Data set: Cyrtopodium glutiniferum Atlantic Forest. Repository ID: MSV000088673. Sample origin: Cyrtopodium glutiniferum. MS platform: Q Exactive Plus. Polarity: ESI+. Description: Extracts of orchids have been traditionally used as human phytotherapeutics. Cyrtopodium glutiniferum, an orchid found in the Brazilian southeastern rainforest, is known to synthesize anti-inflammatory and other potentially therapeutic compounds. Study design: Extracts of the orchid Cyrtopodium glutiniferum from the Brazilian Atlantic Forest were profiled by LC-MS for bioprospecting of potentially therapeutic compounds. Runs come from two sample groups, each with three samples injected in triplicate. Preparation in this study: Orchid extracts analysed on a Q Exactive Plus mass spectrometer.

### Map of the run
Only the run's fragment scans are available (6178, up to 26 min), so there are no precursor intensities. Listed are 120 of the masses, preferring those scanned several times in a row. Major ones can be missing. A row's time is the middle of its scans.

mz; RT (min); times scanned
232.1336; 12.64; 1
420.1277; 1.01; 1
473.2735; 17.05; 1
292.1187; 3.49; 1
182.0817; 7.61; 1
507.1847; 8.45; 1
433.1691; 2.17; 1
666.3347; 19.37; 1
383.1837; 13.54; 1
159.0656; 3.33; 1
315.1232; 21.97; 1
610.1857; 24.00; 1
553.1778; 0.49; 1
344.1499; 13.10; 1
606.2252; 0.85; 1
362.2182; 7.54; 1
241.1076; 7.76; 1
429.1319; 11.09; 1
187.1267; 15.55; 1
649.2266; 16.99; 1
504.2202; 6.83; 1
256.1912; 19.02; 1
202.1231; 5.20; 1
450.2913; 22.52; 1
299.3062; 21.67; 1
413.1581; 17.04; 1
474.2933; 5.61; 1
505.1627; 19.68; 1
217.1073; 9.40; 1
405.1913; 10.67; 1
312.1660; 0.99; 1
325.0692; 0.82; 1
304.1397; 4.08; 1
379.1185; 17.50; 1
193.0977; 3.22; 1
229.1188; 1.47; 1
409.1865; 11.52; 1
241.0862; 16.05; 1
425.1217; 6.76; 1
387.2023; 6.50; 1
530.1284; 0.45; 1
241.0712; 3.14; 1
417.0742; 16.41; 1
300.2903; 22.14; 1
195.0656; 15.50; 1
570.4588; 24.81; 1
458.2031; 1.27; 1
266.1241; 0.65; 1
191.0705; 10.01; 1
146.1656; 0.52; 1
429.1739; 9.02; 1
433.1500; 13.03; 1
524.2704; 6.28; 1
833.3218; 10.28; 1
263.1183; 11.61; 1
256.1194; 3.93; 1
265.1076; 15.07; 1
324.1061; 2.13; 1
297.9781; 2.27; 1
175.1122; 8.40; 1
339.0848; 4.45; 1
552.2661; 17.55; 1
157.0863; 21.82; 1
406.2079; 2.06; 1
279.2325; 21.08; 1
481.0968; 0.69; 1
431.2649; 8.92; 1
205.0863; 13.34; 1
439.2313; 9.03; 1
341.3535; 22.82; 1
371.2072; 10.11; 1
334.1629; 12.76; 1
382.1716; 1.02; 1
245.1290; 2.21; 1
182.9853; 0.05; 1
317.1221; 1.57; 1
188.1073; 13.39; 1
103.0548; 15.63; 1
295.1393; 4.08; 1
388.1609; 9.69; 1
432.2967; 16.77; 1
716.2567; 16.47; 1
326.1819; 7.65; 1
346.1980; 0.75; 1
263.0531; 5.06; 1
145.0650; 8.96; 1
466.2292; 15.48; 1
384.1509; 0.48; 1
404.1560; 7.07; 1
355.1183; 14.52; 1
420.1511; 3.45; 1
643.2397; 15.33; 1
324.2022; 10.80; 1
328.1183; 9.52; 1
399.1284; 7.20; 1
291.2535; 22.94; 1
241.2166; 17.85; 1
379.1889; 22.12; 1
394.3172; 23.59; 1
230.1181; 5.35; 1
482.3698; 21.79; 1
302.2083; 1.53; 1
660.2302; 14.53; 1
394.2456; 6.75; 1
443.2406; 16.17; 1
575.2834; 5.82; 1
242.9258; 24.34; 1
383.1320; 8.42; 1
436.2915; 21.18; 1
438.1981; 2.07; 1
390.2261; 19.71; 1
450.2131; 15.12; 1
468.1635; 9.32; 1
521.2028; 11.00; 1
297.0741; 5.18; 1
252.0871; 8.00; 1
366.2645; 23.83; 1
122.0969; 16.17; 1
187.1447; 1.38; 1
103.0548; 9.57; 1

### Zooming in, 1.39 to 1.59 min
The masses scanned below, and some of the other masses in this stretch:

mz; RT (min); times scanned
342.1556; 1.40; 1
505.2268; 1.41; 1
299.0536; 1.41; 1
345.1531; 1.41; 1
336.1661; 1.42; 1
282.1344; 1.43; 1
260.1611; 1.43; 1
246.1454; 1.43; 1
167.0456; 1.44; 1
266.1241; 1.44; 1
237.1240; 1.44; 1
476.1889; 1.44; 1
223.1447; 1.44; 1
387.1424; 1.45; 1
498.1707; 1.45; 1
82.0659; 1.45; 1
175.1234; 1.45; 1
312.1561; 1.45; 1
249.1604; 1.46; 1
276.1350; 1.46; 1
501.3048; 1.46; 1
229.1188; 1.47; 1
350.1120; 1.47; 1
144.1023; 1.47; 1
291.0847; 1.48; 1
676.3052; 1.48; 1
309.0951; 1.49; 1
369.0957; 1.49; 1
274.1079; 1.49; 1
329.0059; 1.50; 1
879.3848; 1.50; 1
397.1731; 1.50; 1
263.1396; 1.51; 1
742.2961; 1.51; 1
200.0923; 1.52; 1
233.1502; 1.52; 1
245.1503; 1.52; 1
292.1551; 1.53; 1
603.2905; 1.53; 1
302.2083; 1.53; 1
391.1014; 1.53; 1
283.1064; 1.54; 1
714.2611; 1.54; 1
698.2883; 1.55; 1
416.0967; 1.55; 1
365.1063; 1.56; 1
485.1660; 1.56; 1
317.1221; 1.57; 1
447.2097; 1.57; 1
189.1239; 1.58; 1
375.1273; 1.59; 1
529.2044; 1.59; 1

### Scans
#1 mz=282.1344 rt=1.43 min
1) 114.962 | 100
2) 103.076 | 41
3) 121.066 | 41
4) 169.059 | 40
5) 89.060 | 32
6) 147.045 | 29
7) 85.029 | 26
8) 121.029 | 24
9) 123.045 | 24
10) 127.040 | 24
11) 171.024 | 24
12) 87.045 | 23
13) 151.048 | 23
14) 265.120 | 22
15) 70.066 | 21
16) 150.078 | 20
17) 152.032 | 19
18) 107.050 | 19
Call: Small ions: 150.078 C6H8N5+, 127.040 C6H7O3+, 123.045 C7H7O2+, 121.066 C8H9O+, 107.050 C7H7O+, 103.076 C5H11O2+, 89.060 C4H9O2+, 87.045 C4H7O2+, 85.029 C4H5O2+, 70.066 C4H8N+. Formula: undetermined. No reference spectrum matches.

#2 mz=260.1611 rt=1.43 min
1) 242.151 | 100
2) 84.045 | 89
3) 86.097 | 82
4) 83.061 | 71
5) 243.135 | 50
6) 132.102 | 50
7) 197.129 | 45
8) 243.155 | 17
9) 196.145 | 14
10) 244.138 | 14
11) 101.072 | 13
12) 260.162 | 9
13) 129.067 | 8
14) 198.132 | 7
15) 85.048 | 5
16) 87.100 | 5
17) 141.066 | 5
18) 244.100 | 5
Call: C11H22N3O4+; most likely C11H21N3O4 as [M+H]+. No structure assigned. Estimated probability 0.99.
Possible structures for C11H21N3O4 [M+H]+ (probability):
- Gln-Ile, CCC(C)C(NC(=O)C(N)CCC(N)=O)C(=O)O (10%)
- Gln-Leu, CC(C)CC(NC(=O)C(N)CCC(N)=O)C(=O)O (6%)
- other (84%)
Assigned peaks:
- 83.061 = C4H7N2+
- 84.045 = C4H6NO+
- 86.097 = C5H12N+
- 101.072 = C4H9N2O+
- 129.067 = C5H9N2O2+
- 132.102 = C6H14NO2+
- 141.066 = C6H9N2O2+
- 196.145 = C10H18N3O+
- 197.129 = C10H17N2O2+
- 242.151 = C11H20N3O3+
- 243.135 = C11H19N2O4+
- 260.162 = C11H22N3O4+ precursor

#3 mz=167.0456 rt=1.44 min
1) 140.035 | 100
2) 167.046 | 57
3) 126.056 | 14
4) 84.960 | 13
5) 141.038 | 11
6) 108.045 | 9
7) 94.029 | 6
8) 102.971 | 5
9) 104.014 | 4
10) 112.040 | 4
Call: C7H7N2O3+; most likely C7H6N2O3 as [M+H]+. No structure assigned. Estimated probability 0.94. Likely class: Pyridines and derivatives.
Possible structures for C7H6N2O3 [M+H]+ (probability):
- 6-carbamoylpyridine-2-carboxylic acid, NC(=O)c1cccc(C(=O)O)n1 (12%)
- 2-carbamoylpyridine-4-carboxylic acid, NC(=O)c1cc(C(=O)O)ccn1 (8%)
- other (80%)
Assigned peaks:
- 94.029 = C5H4NO+
- 108.045 = C6H6NO+
- 112.040 = C5H6NO2+
- 140.035 = C6H6NO3+
- 167.046 = C7H7N2O3+ precursor

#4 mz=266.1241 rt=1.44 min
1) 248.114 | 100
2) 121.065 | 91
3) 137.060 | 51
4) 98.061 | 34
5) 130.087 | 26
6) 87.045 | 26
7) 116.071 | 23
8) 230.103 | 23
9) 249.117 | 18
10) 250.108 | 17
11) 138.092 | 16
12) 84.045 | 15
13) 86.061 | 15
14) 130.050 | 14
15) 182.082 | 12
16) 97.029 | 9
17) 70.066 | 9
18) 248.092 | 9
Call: C10H20NO7+; most likely C10H19NO7 as [M+H]+. No structure assigned. Estimated probability 1.00.
Possible structures for C10H19NO7 [M+H]+ (probability):
- 1-[(3-carboxypropyl)amino]-1-deoxy-fructofuranose, O=C(O)CCCNCC1(O)OC(CO)C(O)C1O (10%)
- other (90%)
Assigned peaks:
- 70.066 = C4H8N+
- 84.045 = C4H6NO+
- 86.061 = C4H8NO+
- 87.045 = C4H7O2+
- 97.029 = C5H5O2+
- 98.061 = C5H8NO+
- 116.071 = C5H10NO2+
- 121.065 = C8H9O+
- 130.050 = C5H8NO3+
- 130.087 = C6H12NO2+
- 137.060 = C8H9O2+
- 138.092 = C8H12NO+
- 182.082 = C9H12NO3+
- 230.103 = C10H16NO5+
- 248.114 = C10H18NO6+

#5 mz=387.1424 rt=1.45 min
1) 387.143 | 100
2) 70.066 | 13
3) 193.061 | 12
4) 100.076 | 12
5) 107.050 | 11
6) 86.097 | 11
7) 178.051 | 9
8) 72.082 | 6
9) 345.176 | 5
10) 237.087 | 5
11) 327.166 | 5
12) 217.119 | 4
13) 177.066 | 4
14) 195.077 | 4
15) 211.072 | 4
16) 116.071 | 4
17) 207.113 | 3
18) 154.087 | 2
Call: Small ions: 154.087 C8H12NO2+, 116.071 C5H10NO2+, 107.050 C7H7O+, 100.076 C5H10NO+, 86.097 C5H12N+, 72.082 C4H10N+, 70.066 C4H8N+. Formula: undetermined. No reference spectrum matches.

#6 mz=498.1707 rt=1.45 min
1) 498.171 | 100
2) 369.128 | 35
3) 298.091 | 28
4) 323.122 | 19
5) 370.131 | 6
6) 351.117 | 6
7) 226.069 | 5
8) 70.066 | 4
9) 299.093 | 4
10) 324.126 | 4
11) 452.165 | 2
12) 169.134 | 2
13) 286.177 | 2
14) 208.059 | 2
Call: [M+Na]+ of C19H29N3O11: (anNAM)-Ae, CC(=O)NC1C2OCC(O2)C(O)C1OC(C)C(=O)NC(C)C(=O)NC(CCC(=O)O)C(=O)O, or an isomer much like it. Estimated probability 0.91. Likely class: Carboxylic acids and derivatives.
Possible structures for C19H29N3O11 [M+Na]+ (probability):
- (anNAM)-Ae, CC(=O)NC1C2OCC(O2)C(O)C1OC(C)C(=O)NC(C)C(=O)NC(CCC(=O)O)C(=O)O (43%)
- other (57%)
Assigned peaks:
- 70.066 = C4H8N+
- 169.134 = C9H17N2O+
- 208.059 = C8H11NNaO4+
- 286.177 = C13H24N3O4+
- 323.122 = C13H20N2NaO6+
- 351.117 = C13H21NO10+•
- 498.171 = C19H29N3NaO11+ precursor

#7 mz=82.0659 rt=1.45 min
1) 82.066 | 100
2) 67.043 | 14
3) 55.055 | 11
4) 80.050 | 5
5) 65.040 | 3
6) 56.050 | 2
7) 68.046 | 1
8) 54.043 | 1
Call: The ion is C5H8N+. Estimated probability 0.92.
Possible structures for C5H7N [M+H]+ (probability):
- 2-Methyl-1H-pyrrole, Cc1ccc[nH]1 (14%)
- 1-Methylpyrrole, Cn1cccc1 (6%)
- other (80%)
Assigned peaks:
- 55.055 = C4H7+
- 56.050 = C3H6N+
- 65.040 = C5H5+
- 82.066 = C5H8N+ precursor

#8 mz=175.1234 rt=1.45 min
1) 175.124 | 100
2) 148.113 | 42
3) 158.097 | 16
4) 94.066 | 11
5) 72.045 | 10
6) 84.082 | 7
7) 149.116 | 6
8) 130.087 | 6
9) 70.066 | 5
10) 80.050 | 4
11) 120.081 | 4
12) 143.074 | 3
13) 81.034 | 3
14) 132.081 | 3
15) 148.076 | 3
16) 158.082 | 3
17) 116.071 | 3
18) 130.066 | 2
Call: The ion is C11H15N2+. May be an in-source fragment. Estimated probability 0.97.
Assigned peaks:
- 70.066 = C4H8N+
- 80.050 = C5H6N+
- 84.082 = C5H10N+
- 94.066 = C6H8N+
- 120.081 = C8H10N+
- 130.066 = C9H8N+
- 132.081 = C9H10N+
- 148.113 = C10H14N+
- 158.097 = C11H12N+
- 175.124 = C11H15N2+ precursor

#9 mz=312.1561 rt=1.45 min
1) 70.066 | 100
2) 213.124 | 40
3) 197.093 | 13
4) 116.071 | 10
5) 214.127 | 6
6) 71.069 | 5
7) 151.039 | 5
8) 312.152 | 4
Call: C14H22N3O5+; most likely C14H21N3O5 as [M+H]+. No structure assigned. Estimated probability 0.98. Likely class: Polypeptides.
Possible structures for C14H21N3O5 [M+H]+ (probability):
- CC(=O)NCC(=O)N1CCCC1C(=O)N1CCCC1C(=O)O (in silico) (20%)
- other (80%)
Assigned peaks:
- 70.066 = C4H8N+
- 116.071 = C5H10NO2+
- 151.039 = C8H7O3+
- 197.093 = C9H13N2O3+
- 213.124 = C10H17N2O3+

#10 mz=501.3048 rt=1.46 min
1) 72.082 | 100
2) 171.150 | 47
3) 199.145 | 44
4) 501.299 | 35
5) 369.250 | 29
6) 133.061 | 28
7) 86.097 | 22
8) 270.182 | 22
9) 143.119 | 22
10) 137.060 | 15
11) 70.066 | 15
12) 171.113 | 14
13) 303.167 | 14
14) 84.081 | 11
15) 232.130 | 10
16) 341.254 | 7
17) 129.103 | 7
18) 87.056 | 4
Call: Small ions: 171.150 C9H19N2O+, 171.113 C8H15N2O2+, 143.119 C7H15N2O+, 129.103 C6H13N2O+, 86.097 C5H12N+, 84.081 C5H10N+, 72.082 C4H10N+, 70.066 C4H8N+. Formula: undetermined. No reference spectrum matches.

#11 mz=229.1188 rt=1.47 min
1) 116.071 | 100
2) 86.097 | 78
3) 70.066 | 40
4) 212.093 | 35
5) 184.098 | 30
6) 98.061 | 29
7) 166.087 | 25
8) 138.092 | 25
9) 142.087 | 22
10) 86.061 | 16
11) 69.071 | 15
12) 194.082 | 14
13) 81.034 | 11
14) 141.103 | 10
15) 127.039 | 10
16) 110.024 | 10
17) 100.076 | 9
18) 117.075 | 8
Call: The ion is C10H17N2O4+. Estimated probability 1.00. Likely class: Carboxylic acids and derivatives.
Assigned peaks:
- 69.071 = C5H9+
- 70.066 = C4H8N+
- 81.034 = C5H5O+
- 86.061 = C4H8NO+
- 86.097 = C5H12N+
- 98.061 = C5H8NO+
- 100.076 = C5H10NO+
- 110.024 = C5H4NO2+
- 116.071 = C5H10NO2+
- 127.039 = C6H7O3+
- 138.092 = C8H12NO+
- 141.103 = C7H13N2O+
- 142.087 = C7H12NO2+
- 166.087 = C9H12NO2+
- 184.098 = C9H14NO3+
- 194.082 = C10H12NO3+
- 212.093 = C10H14NO4+

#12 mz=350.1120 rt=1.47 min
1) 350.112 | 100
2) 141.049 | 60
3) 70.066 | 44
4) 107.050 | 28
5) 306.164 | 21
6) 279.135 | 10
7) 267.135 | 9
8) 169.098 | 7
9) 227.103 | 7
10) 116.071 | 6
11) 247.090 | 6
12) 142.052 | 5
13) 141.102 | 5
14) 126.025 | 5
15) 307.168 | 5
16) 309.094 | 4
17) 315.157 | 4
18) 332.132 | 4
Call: Comes out with scan 9, and together they fit one molecule, C14H21N3O5, as [M+H]+ there and [M+K]+ here. The ion is then C14H21KN3O5+.
Assigned peaks:
- 70.066 = C4H8N+
- 107.050 = C7H7O+
- 116.071 = C5H10NO2+
- 141.102 = C7H13N2O+
- 169.098 = C8H13N2O2+
- 267.135 = C13H19N2O4+
- 279.135 = C14H19N2O4+
- 350.112 = C14H21KN3O5+ precursor

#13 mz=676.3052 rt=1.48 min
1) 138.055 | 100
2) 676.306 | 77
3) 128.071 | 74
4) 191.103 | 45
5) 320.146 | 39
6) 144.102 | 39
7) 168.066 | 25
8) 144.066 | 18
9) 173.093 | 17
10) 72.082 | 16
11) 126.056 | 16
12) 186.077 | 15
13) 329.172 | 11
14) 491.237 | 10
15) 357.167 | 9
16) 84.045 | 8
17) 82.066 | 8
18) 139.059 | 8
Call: C28H46N5O14+; most likely C28H45N5O14 as [M+H]+. No structure assigned. Estimated probability 0.71.
Possible structures for C28H45N5O14 [M+H]+ (probability):
- CC(=O)NC1C2OCC(O2)C(O)C1OC(C)C(=O)NC(C(=O)NC(CCC(=O)NC(CCCC(N)C(=O)O)C(=O)O)C(=O)O)C(C)C (in silico) (12%)
- other (88%)
Assigned peaks:
- 72.082 = C4H10N+
- 82.066 = C5H8N+
- 84.045 = C4H6NO+
- 126.056 = C6H8NO2+
- 128.071 = C6H10NO2+
- 138.055 = C7H8NO2+
- 144.066 = C6H10NO3+
- 144.102 = C7H14NO2+
- 168.066 = C8H10NO3+
- 173.093 = C7H13N2O3+
- 186.077 = C8H12NO4+
- 191.103 = C7H15N2O4+
- 320.146 = C12H22N3O7+
- 676.306 = C28H46N5O14+ precursor

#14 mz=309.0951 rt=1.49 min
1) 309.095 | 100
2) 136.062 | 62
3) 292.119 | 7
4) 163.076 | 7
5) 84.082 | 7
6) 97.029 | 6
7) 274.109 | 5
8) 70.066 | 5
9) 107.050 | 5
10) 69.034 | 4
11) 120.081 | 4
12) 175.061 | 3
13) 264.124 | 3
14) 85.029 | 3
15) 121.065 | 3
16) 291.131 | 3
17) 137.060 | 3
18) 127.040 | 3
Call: Small ions: 136.062 C5H6N5+, 121.065 C8H9O+, 120.081 C8H10N+, 107.050 C7H7O+, 97.029 C5H5O2+, 85.029 C4H5O2+, 84.082 C5H10N+. Tentative formulas, best first: C11H13N6O5+ 0.38. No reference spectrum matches.

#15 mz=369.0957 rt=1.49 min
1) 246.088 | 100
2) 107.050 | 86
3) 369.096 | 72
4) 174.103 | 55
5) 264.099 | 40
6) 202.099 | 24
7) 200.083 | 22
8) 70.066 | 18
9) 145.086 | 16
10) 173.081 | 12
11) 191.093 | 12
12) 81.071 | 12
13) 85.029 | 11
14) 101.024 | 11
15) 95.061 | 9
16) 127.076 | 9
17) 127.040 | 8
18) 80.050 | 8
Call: Small ions: 174.103 C10H12N3+, 145.086 C7H13O3+, 127.076 C7H11O2+, 127.040 C6H7O3+, 107.050 C7H7O+, 101.024 C4H5O3+, 95.061 C5H7N2+, 85.029 C4H5O2+, 80.050 C5H6N+, 70.066 C4H8N+. Formula: undetermined. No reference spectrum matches.

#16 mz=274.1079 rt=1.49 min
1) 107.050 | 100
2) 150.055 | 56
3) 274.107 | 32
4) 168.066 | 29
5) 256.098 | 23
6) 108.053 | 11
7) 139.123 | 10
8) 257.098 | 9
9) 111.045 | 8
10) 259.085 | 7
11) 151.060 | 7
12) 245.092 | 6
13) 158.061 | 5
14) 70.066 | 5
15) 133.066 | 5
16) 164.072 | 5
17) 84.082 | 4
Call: C15H16NO4+; most likely C15H15NO4 as [M+H]+. No structure assigned. Estimated probability 0.96.
Assigned peaks:
- 70.066 = C4H8N+
- 84.082 = C5H10N+
- 107.050 = C7H7O+
- 111.045 = C6H7O2+
- 133.066 = C9H9O+
- 150.055 = C8H8NO2+
- 158.061 = C10H8NO+
- 164.072 = C9H10NO2+
- 168.066 = C8H10NO3+
- 256.098 = C15H14NO3+
- 274.107 = C15H16NO4+ precursor

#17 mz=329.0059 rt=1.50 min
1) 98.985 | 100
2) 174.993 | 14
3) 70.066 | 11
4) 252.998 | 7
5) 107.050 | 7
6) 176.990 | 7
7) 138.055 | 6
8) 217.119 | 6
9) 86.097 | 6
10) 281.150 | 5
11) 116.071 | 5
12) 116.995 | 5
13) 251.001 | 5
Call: Small ions: 107.050 C7H7O+, 86.097 C5H12N+, 70.066 C4H8N+. Formula: undetermined. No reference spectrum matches.

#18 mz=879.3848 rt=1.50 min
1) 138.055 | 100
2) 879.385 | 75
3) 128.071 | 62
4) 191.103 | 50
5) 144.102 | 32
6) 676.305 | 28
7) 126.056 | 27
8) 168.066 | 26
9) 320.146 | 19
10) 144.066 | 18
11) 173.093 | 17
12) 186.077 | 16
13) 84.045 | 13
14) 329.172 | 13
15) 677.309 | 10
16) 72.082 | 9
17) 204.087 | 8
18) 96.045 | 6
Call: C36H59N6O19+; most likely C36H58N6O19 as [M+H]+. No structure assigned. Estimated probability 0.90. Likely class: Carboxylic acids and derivatives.
Possible structures for C36H58N6O19 [M+H]+ (probability):
- CC(=O)NC1C(OC2C3COC(O3)C(NC(C)=O)C2OC(C)C(=O)NC(C(=O)NC(CCC(=O)NC(CCCC(N)C(=O)O)C(=O)O)C(=O)O)C(C)C)OC(CO)C(O)C1O (in silico) (17%)
- other (83%)
Assigned peaks:
- 72.082 = C4H10N+
- 84.045 = C4H6NO+
- 96.045 = C5H6NO+
- 126.056 = C6H8NO2+
- 128.071 = C6H10NO2+
- 138.055 = C7H8NO2+
- 144.066 = C6H10NO3+
- 144.102 = C7H14NO2+
- 168.066 = C8H10NO3+
- 173.093 = C7H13N2O3+
- 186.077 = C8H12NO4+
- 191.103 = C7H15N2O4+
- 204.087 = C8H14NO5+
- 320.146 = C12H22N3O7+
- 329.172 = C15H25N2O6+
- 676.305 = C27H50NO18+
- 879.385 = C36H59N6O19+ precursor

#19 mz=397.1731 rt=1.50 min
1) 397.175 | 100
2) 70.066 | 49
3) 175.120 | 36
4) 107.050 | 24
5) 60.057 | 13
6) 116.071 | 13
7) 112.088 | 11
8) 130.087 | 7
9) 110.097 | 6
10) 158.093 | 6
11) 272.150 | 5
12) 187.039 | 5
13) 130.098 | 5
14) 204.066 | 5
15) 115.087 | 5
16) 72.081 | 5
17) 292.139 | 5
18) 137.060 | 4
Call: C17H25N4O7+; most likely C17H24N4O7 as [M+H]+. No structure assigned. Estimated probability 0.96. Likely class: Carboxylic acids and derivatives.
Possible structures for C17H24N4O7 [M+H]+ (probability):
- N=C(N)NCCCC(NC(=O)C(O)(CC(=O)O)Cc1ccc(O)cc1)C(=O)O (in silico) (18%)
- other (82%)
Assigned peaks:
- 70.066 = C4H8N+
- 72.081 = C4H10N+
- 107.050 = C7H7O+
- 110.097 = C7H12N+
- 112.088 = C5H10N3+
- 115.087 = C5H11N2O+
- 116.071 = C5H10NO2+
- 130.087 = C6H12NO2+
- 130.098 = C5H12N3O+
- 137.060 = C8H9O2+
- 158.093 = C6H12N3O2+
- 175.120 = C6H15N4O2+
- 187.039 = C11H7O3+
- 204.066 = C11H10NO3+
- 272.150 = C11H20N4O4+•
- 397.175 = C17H25N4O7+ precursor

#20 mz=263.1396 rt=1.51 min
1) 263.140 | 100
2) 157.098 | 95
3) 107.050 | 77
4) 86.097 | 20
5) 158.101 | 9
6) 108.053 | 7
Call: The ion is C14H19N2O3+. Estimated probability 0.98.
Assigned peaks:
- 86.097 = C5H12N+
- 107.050 = C7H7O+
- 157.098 = C7H13N2O2+
- 263.140 = C14H19N2O3+ precursor

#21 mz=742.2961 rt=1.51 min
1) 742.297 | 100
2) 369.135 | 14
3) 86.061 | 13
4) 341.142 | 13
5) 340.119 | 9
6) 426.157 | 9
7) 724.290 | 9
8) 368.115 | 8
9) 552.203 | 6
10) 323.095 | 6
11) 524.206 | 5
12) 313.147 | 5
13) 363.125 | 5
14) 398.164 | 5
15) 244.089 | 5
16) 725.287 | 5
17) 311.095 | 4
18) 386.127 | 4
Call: Small ions: 86.061 C4H8NO+. Formula: undetermined. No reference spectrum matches.

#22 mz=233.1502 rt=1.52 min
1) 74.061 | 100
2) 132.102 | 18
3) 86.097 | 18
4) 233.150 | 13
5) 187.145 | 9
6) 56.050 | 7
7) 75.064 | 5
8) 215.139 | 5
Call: The ion is C10H21N2O4+. Estimated probability 1.00. Likely class: Carboxylic acids and derivatives.
Assigned peaks:
- 56.050 = C3H6N+
- 74.061 = C3H8NO+
- 86.097 = C5H12N+
- 132.102 = C6H14NO2+
- 187.145 = C9H19N2O2+
- 215.139 = C10H19N2O3+
- 233.150 = C10H21N2O4+ precursor

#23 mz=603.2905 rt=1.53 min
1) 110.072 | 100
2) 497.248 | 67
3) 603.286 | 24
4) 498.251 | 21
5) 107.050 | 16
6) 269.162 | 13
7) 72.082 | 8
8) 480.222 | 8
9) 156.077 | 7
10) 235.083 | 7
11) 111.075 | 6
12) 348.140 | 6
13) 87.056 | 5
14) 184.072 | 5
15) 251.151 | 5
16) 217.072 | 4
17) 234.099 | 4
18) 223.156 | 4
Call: C27H39N8O8+; most likely C27H38N8O8 as [M+H]+. No structure assigned. Estimated probability 0.94. Likely class: Polypeptides.
Assigned peaks:
- 72.082 = C4H10N+
- 87.056 = C3H7N2O+
- 107.050 = C7H7O+
- 110.072 = C5H8N3+
- 156.077 = C6H10N3O2+
- 251.151 = C12H19N4O2+
- 480.222 = C20H30N7O7+
- 497.248 = C20H33N8O7+
- 603.286 = C27H39N8O8+ precursor

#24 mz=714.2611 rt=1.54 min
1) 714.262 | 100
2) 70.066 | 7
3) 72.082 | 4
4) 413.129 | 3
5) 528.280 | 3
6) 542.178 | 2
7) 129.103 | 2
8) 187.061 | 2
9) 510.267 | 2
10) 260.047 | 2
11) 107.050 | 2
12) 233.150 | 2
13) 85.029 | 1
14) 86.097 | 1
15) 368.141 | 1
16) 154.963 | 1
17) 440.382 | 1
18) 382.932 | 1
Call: Elutes with scan 13, and together they fit one molecule, C28H45N5O14, as [M+H]+ there and [M+K]+ here. So this ion is probably C28H45KN5O14+.
Assigned peaks:
- 70.066 = C4H8N+
- 72.082 = C4H10N+
- 85.029 = C4H5O2+
- 86.097 = C5H12N+
- 107.050 = C7H7O+
- 129.103 = C6H13N2O+
- 233.150 = C10H21N2O4+
- 368.141 = C23H18N3O2+
- 413.129 = C11H26KN4O10+
- 510.267 = C21H40N3O11+
- 528.280 = C21H42N3O12+
- 542.178 = C21H33KN3O11+
- 714.262 = C28H45KN5O14+ precursor

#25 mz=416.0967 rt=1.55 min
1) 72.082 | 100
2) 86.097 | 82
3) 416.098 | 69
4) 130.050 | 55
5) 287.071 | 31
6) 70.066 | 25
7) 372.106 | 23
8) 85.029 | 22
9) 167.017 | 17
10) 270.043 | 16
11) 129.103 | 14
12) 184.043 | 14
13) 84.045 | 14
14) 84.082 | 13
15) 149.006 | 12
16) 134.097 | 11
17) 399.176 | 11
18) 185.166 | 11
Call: Small ions: 134.097 C9H12N+, 130.050 C5H8NO3+, 129.103 C6H13N2O+, 86.097 C5H12N+, 85.029 C4H5O2+, 84.082 C5H10N+, 84.045 C4H6NO+, 70.066 C4H8N+. Formula: undetermined. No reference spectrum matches.

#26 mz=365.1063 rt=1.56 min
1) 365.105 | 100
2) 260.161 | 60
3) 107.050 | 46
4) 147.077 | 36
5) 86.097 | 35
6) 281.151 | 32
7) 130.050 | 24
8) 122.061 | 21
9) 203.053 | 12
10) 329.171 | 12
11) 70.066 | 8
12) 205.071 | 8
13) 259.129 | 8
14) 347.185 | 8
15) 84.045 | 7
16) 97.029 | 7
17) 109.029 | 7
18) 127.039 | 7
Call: Precursor loses C6H10O5 to 203.053. Small ions: 147.077 C5H11N2O3+, 130.050 C5H8NO3+, 127.039 C6H7O3+, 122.061 C7H8NO+, 109.029 C6H5O2+, 107.050 C7H7O+, 97.029 C5H5O2+, 86.097 C5H12N+, 84.045 C4H6NO+. Formula: undetermined. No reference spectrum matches.

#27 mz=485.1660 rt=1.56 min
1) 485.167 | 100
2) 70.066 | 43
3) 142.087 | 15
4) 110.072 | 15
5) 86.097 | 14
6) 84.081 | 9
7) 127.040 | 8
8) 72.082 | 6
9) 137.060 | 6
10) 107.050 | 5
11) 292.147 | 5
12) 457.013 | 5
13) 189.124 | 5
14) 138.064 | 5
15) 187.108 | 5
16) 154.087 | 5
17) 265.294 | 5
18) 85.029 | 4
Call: Small ions: 154.087 C8H12NO2+, 142.087 C7H12NO2+, 137.060 C8H9O2+, 127.040 C6H7O3+, 110.072 C5H8N3+, 107.050 C7H7O+, 86.097 C5H12N+, 85.029 C4H5O2+, 84.081 C5H10N+, 72.082 C4H10N+, 70.066 C4H8N+. Formula: undetermined. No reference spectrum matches.

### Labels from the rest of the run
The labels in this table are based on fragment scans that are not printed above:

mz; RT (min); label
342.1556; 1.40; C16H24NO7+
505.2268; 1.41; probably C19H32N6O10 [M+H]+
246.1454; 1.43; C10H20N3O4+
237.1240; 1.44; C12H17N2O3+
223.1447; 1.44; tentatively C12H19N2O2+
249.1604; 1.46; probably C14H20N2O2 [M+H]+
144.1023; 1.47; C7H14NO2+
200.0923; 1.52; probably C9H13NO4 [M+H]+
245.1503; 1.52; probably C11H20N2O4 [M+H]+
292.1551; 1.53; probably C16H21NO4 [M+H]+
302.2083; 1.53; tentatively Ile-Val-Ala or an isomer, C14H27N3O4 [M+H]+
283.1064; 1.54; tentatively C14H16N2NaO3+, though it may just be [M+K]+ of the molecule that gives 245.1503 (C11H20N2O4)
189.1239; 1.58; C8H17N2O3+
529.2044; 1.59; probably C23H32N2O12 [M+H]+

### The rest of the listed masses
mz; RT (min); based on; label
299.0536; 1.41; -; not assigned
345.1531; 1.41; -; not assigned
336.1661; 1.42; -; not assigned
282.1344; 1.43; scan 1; not assigned
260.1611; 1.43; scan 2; probably C11H21N3O4 [M+H]+
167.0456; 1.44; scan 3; probably C7H6N2O3 [M+H]+
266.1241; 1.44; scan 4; probably C10H19NO7 [M+H]+
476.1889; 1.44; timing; probably [M+H]+ of the molecule that gives 498.1707 ((anNAM)-Ae or an isomer)
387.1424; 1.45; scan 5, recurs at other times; not assigned (perhaps background, or a peak's tail)
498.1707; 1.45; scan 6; (anNAM)-Ae or an isomer, C19H29N3O11 [M+Na]+
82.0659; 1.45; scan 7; C5H8N+
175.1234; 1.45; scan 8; C11H15N2+
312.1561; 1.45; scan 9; probably C14H21N3O5 [M+H]+
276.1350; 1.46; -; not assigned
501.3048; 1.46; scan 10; not assigned
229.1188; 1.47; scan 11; C10H17N2O4+
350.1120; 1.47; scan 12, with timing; probably [M+K]+ of the molecule that gives 312.1561 (C14H21N3O5)
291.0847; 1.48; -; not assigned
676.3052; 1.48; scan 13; probably C28H45N5O14 [M+H]+
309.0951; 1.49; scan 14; not assigned
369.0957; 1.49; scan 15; not assigned
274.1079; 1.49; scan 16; probably C15H15NO4 [M+H]+
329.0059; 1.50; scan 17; not assigned
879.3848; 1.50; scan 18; probably C36H58N6O19 [M+H]+
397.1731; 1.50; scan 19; probably C17H24N4O7 [M+H]+
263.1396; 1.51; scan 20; C14H19N2O3+
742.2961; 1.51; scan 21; not assigned
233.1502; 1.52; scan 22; C10H21N2O4+
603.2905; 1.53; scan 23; probably C27H38N8O8 [M+H]+
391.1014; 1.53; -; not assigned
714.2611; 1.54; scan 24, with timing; probably [M+K]+ of the molecule that gives 676.3052 (C28H45N5O14)
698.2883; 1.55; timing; probably [M+Na]+ of the molecule that gives 676.3052 (C28H45N5O14)
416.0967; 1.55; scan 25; not assigned
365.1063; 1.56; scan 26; not assigned
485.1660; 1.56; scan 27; not assigned
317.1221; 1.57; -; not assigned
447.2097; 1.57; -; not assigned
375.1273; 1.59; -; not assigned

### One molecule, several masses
- At 1.45 min, 2 masses probably come from one molecule, (anNAM)-Ae or an isomer (C19H29N3O11): 498.1707 [M+Na]+ and 476.1889 [M+H]+.
- At 1.45 min, 2 masses probably come from one molecule, C14H21N3O5: 312.1561 [M+H]+ and 350.1120 [M+K]+.
- At 1.48 min, 3 masses probably come from one molecule, C28H45N5O14: 676.3052 [M+H]+, 698.2883 [M+Na]+ and 714.2611 [M+K]+.